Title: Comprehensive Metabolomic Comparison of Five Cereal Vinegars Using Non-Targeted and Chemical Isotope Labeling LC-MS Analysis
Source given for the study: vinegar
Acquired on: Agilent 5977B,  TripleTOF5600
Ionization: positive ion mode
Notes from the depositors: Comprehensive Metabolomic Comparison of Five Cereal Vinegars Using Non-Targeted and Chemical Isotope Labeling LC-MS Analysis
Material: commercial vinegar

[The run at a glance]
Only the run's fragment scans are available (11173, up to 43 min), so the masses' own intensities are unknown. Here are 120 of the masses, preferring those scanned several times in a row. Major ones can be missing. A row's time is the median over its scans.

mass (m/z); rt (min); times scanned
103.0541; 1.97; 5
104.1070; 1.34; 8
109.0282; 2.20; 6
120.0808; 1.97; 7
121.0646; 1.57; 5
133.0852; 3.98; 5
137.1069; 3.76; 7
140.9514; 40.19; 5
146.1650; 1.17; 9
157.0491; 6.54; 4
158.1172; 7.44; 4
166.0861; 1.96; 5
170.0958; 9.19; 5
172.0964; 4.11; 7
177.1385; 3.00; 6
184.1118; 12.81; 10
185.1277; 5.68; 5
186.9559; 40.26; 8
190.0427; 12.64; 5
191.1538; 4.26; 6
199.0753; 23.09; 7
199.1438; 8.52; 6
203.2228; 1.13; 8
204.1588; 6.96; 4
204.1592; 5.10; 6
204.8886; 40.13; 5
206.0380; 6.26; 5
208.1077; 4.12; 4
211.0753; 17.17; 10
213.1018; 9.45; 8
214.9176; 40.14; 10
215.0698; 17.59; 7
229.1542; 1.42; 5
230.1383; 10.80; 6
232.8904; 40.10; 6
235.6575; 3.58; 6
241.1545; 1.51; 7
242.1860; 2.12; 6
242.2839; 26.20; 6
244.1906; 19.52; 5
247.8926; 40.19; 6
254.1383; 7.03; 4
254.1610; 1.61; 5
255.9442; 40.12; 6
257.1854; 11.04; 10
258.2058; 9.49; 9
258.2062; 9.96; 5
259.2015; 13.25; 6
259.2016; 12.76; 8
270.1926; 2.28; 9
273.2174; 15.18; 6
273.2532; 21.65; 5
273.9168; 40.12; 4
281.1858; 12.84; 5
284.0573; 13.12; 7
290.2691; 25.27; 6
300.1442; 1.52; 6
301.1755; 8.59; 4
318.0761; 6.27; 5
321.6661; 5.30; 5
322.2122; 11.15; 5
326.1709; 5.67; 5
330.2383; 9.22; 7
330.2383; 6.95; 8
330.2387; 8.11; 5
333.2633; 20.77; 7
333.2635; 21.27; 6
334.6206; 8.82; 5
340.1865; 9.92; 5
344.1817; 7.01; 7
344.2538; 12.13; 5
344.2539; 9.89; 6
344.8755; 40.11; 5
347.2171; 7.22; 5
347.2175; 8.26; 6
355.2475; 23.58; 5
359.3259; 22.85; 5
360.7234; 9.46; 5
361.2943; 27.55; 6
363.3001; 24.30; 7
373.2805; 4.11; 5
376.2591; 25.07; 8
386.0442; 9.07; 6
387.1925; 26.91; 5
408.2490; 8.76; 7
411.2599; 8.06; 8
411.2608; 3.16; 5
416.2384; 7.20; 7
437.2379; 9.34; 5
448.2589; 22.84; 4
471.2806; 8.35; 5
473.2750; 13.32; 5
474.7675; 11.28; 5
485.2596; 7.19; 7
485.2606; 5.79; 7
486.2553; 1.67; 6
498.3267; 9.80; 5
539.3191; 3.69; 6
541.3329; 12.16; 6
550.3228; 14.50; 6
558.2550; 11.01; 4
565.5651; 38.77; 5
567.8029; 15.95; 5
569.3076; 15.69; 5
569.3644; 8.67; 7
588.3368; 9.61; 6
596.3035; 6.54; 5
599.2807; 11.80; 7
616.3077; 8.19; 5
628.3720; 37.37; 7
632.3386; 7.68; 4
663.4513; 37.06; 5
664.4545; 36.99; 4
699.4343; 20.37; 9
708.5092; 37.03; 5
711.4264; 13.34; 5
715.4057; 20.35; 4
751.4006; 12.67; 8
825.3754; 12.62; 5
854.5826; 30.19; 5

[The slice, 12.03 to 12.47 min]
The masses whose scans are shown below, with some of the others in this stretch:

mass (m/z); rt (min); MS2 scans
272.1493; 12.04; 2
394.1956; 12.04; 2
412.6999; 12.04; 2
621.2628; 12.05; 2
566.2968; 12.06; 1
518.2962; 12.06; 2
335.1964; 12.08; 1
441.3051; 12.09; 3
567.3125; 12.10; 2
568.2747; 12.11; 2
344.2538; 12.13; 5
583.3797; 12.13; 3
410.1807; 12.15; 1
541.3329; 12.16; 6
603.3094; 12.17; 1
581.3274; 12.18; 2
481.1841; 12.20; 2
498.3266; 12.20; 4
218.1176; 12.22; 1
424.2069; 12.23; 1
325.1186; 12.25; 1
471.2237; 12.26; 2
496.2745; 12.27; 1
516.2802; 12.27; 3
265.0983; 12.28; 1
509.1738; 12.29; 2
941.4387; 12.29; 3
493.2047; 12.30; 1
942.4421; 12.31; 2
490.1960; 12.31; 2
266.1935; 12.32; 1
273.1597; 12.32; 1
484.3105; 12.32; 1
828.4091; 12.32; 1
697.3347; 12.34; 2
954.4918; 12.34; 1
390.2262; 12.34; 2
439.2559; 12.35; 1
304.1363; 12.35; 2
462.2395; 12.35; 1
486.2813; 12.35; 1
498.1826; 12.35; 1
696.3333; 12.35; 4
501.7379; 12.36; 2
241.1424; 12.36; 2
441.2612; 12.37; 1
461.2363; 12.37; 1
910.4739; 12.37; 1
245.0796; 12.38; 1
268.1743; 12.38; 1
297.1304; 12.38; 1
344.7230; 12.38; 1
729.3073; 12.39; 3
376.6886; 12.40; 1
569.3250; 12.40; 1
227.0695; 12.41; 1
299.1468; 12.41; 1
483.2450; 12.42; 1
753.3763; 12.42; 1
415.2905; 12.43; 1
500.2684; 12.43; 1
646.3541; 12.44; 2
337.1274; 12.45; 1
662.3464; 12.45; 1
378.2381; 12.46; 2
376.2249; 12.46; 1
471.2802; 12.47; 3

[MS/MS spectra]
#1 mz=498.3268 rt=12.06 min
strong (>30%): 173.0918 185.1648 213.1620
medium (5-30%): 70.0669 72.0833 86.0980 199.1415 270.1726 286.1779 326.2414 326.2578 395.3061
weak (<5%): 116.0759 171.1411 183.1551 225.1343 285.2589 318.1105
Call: Likely formula C24H43N5O6 ([M+H]+, ion C24H44N5O6+). Class: Polypeptides.
Assigned peaks: 326.2414 = C12H32N5O5+ | 270.1726 = C15H20N5+ | 185.1648 = C10H21N2O+ | 173.0918 = C7H13N2O3+

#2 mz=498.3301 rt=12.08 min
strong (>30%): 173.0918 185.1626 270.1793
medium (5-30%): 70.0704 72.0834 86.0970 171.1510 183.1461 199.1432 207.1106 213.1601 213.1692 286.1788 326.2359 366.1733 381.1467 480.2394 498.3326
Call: Likely formula C24H43N5O6 ([M+H]+, ion C24H44N5O6+). A better scan would help confirm this.
Assigned peaks: 498.3326 = C24H44N5O6+ precursor | 270.1793 = C8H24N5O5+ | 213.1601 = C11H21N2O2+ | 173.0918 = C7H13N2O3+ | 86.0970 = C5H12N+

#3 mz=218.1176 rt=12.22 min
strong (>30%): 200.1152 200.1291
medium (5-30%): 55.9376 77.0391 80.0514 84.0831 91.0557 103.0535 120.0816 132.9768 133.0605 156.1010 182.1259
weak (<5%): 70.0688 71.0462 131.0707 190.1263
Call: Low-mass fragments fit 120.0816 C8H10N+, 77.0391 C6H5+. Possible markers: 120.0816 (phenylalanine immonium).

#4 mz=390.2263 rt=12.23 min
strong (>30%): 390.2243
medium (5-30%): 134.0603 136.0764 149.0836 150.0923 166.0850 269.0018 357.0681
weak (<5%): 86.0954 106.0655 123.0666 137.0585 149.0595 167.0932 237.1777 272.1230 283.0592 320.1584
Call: Low-mass fragments fit 150.0923 C9H12NO+, 136.0764 C8H10NO+, 106.0655 C7H8N+, 86.0954 C5H12N+. Possible markers: 136.0764 (tyrosine immonium).

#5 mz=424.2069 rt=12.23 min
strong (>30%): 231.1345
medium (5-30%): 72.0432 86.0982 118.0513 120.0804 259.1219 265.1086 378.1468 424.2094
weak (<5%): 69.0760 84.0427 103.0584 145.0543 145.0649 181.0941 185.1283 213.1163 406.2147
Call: Likely formula C20H29N3O7 ([M+H]+, ion C20H30N3O7+).
Assigned peaks: 424.2094 = C20H30N3O7+ precursor | 265.1086 = C14H17O5+ | 259.1219 = C18H15N2+ | 231.1345 = C10H19N2O4+ | 185.1283 = C9H17N2O2+ | 145.0649 = C10H9O+ | 120.0804 = C8H10N+

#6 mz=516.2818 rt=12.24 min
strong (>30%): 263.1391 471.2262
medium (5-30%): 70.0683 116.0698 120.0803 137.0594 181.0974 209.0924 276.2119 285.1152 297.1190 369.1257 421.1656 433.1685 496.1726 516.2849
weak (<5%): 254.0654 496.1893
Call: Mass differences fit C2H7N to 471.2262. Low-mass fragments fit 120.0803 C8H10N+, 116.0698 C5H10NO2+.

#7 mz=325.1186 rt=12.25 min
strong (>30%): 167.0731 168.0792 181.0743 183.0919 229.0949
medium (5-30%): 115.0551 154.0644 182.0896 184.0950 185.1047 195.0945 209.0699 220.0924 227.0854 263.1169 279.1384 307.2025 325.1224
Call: Low-mass fragments fit 115.0551 C9H7+.

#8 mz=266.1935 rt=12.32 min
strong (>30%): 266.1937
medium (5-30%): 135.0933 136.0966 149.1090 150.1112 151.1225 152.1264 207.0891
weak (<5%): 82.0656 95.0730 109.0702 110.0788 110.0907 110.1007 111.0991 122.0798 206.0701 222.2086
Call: Ion formula C15H25N2O2+; adduct and structure open. What was isolated is the M+1 isotope of that ion.

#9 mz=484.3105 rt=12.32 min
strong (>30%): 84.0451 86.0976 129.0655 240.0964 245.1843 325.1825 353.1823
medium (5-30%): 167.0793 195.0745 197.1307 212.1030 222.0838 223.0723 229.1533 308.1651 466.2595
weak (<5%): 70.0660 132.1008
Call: Ion formula C23H42N5O6+; adduct and structure open. This ion alone may not settle the call.
Assigned peaks: 353.1823 = C16H25N4O5+ | 308.1651 = C20H22NO2+ | 223.0723 = C10H11N2O4+ | 222.0838 = C5H12N5O5+ | 212.1030 = C9H14N3O3+ | 129.0655 = C5H9N2O2+ | 86.0976 = C5H12N+ | 84.0451 = C4H6NO+ | 70.0660 = C4H8N+

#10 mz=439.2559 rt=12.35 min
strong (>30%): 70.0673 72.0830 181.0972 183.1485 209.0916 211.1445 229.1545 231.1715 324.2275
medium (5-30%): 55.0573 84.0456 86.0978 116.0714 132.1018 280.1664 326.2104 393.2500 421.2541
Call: Likely formula C21H34N4O6 ([M+H]+, ion C21H35N4O6+). This ion alone may not settle the call.
Assigned peaks: 393.2500 = C20H33N4O4+ loss of CH2O2 | 324.2275 = C17H30N3O3+ | 280.1664 = C14H22N3O3+ | 231.1715 = C11H23N2O3+ | 229.1545 = C11H21N2O3+ | 211.1445 = C11H19N2O2+ | 209.0916 = C10H13N2O3+ | 183.1485 = C10H19N2O+ | 181.0972 = C9H13N2O2+ | 132.1018 = C6H14NO2+ | 116.0714 = C5H10NO2+ | 84.0456 = C4H6NO+

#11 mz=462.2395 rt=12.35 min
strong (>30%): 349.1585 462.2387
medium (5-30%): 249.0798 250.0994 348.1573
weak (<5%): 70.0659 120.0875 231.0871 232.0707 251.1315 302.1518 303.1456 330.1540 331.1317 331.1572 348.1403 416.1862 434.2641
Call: Ion formula C21H34N4NaO6+; adduct and structure open. What was isolated is the M+1 isotope of that ion.

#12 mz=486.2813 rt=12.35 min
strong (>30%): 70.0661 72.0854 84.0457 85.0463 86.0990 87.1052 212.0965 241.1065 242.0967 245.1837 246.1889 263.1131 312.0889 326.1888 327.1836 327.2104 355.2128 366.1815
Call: Best ion formula, uncertain: C22H38N5O7+. What was isolated is the M+2 isotope of that ion.

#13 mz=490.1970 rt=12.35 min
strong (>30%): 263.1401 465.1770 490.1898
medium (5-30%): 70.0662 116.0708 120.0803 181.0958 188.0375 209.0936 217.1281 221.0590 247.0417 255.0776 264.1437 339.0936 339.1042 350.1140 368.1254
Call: Low-mass fragments fit 116.0708 C5H10NO2+, 70.0662 C4H8N+. Possible markers: 70.0662 (proline immonium).

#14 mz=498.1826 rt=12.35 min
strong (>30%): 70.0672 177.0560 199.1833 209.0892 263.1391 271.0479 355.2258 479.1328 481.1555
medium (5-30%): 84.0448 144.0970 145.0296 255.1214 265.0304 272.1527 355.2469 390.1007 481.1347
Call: Mass differences fit NH3 to 481.1555. Low-mass fragments fit 84.0448 C4H6NO+. Possible markers: 84.0448 (glutamate or glutamine fragment).

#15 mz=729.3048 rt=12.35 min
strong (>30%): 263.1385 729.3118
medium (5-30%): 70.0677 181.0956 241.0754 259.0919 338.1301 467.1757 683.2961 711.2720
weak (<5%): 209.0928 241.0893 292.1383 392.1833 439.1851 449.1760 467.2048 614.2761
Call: Ranked ion formulas (unconfirmed): C33H49N2O16+, score 0.31.

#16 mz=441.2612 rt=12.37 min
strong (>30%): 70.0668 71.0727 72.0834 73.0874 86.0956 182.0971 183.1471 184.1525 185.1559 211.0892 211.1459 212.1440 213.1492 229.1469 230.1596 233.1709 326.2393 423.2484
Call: Low-mass fragments fit 86.0956 C5H12N+. Possible markers: 86.0956 (leucine or isoleucine immonium).

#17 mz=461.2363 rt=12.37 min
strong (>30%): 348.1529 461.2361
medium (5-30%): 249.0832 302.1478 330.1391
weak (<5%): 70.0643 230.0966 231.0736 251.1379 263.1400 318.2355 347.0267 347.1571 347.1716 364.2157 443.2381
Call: Appears at about the same time as scan 10, and together they fit one molecule, C21H34N4O6, as [M+H]+ there and [M+Na]+ here. So this ion is probably C21H34N4NaO6+.
Assigned peaks: 461.2361 = C21H34N4NaO6+ precursor | 348.1529 = C15H23N3NaO5+ | 302.1478 = C14H21N3NaO3+
Possible structures for C21H34N4O6 [M+Na]+ (probability): CCC(C)C(NC(=O)C(NC(=O)C1CCCN1C(=O)C1CCC(=O)N1)C(C)C)C(=O)O (in silico) (6%) | CC(C)CC(NC(=O)C(NC(=O)C1CCCN1C(=O)C1CCC(=O)N1)C(C)C)C(=O)O (in silico) (5%) | other (89%)

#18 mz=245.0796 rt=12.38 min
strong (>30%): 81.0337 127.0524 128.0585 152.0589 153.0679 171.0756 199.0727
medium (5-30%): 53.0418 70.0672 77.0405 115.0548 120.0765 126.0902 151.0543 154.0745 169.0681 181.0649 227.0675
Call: Best ion formula, uncertain: C14H13O4+. This ion alone may not settle the call. Much of the strong signal is not assigned to this ion.

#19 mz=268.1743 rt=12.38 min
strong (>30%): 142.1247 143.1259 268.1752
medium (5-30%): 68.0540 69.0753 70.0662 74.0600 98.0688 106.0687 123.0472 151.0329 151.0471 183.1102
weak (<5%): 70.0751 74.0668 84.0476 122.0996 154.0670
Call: Low-mass fragments fit 74.0600 C3H8NO+, 70.0662 C4H8N+. Possible markers: 70.0662 (proline immonium).

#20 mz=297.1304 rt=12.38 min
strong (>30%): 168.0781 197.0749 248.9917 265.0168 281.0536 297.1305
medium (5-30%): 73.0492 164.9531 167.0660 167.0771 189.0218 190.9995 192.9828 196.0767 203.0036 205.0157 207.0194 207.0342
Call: Likely siloxane background ion.

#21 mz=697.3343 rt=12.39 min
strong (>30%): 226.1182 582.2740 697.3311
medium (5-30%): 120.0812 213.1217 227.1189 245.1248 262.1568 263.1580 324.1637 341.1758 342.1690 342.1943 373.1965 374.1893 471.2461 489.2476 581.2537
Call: Likely formula C34H45N7O9 ([M+H]+, ion C34H46N7O9+). What was isolated is the M+1 isotope of that ion.

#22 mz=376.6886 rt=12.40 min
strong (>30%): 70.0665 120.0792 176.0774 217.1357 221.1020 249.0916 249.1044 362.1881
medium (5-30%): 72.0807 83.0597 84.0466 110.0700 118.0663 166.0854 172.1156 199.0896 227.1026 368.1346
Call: Low-mass fragments fit 118.0663 C8H8N+, 72.0807 C4H10N+.

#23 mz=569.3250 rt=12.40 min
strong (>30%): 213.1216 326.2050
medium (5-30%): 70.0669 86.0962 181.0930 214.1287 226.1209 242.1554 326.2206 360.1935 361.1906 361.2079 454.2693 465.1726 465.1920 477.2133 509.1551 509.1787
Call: Low-mass fragments fit 86.0962 C5H12N+. Possible markers: 86.0962 (leucine or isoleucine immonium).

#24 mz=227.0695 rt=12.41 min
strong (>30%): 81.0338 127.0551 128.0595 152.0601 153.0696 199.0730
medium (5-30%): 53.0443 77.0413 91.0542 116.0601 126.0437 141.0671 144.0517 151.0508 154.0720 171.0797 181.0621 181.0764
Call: Likely formula C14H10O3 ([M+H]+, ion C14H11O3+). Much of the strong signal is not assigned to this ion.

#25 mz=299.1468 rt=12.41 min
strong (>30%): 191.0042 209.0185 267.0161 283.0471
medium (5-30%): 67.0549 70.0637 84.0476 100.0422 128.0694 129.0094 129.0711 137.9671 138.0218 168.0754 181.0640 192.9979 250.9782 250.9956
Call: Low-mass fragments fit 129.0711 C10H9+, 67.0549 C5H7+.

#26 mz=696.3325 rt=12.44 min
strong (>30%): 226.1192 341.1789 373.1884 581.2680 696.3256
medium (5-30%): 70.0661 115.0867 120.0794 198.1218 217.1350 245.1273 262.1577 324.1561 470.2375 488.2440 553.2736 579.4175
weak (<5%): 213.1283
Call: Low-mass fragments fit 115.0867 C5H11N2O+, 70.0661 C4H8N+.

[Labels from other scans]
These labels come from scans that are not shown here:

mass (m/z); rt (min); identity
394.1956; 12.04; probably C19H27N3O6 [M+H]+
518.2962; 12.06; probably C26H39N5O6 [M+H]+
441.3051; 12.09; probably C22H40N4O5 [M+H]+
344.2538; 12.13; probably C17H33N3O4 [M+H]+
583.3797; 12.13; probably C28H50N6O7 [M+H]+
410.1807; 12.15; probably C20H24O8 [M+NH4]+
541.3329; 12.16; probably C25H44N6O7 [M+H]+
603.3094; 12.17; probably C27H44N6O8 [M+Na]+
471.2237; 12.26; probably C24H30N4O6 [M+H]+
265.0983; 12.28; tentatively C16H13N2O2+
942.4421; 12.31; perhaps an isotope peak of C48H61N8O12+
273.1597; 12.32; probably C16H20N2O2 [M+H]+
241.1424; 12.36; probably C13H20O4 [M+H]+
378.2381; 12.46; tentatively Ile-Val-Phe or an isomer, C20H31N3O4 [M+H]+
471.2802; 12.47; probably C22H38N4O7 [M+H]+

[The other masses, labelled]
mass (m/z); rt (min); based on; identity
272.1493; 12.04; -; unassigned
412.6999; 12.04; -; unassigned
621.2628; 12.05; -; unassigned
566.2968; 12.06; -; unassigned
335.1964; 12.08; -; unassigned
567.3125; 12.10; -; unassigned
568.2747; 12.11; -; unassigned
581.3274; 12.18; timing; probably [M+H]+ of the molecule that gives 603.3094 (C27H44N6O8)
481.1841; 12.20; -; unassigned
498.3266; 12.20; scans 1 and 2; probably C24H43N5O6 [M+H]+
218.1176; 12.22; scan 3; unassigned
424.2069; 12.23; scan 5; probably C20H29N3O7 [M+H]+
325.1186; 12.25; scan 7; unassigned
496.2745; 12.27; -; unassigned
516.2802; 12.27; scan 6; unassigned
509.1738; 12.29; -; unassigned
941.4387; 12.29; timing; probably [2M+H]+ of the molecule that gives 471.2237 (C24H30N4O6)
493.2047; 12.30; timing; probably [M+Na]+ of the molecule that gives 471.2237 (C24H30N4O6)
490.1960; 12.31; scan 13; unassigned
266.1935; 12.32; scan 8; perhaps an isotope peak of C15H25N2O2+
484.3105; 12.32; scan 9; probably C23H42N5O6+
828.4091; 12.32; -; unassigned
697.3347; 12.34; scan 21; perhaps an isotope peak of C34H46N7O9+
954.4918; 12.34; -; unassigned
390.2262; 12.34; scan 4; unassigned
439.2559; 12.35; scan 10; probably C21H34N4O6 [M+H]+
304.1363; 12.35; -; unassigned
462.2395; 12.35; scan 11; perhaps an isotope peak of C21H34N4NaO6+
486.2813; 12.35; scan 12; perhaps an isotope peak of C22H38N5O7+
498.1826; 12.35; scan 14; unassigned
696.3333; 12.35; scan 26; unassigned
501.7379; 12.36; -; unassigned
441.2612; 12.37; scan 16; unassigned
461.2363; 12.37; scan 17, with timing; probably [M+Na]+ of the molecule that gives 439.2559 (C21H34N4O6)
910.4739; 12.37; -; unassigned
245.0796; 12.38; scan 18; tentatively C14H13O4+ (the spectrum may be mixed)
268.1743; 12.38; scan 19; unassigned
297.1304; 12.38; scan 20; probably a siloxane background ion
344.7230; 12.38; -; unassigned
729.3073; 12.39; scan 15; unassigned
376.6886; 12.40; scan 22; unassigned
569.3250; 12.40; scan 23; unassigned
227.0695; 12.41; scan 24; probably C14H10O3 [M+H]+ (the spectrum may be mixed)
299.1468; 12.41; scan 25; unassigned
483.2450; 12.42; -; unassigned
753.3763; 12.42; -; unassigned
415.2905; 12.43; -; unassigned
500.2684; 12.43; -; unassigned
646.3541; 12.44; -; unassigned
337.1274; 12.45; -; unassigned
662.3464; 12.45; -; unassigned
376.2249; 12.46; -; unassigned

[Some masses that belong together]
- At 12.17 min, 2 masses probably come from one molecule, C27H44N6O8: 603.3094 [M+Na]+ and 581.3274 [M+H]+.
- At 12.26 min, 3 masses probably come from one molecule, C24H30N4O6: 471.2237 [M+H]+, 493.2047 [M+Na]+ and 941.4387 [2M+H]+.
- At 12.35 min, 2 masses probably come from one molecule, C21H34N4O6: 439.2559 [M+H]+ and 461.2363 [M+Na]+.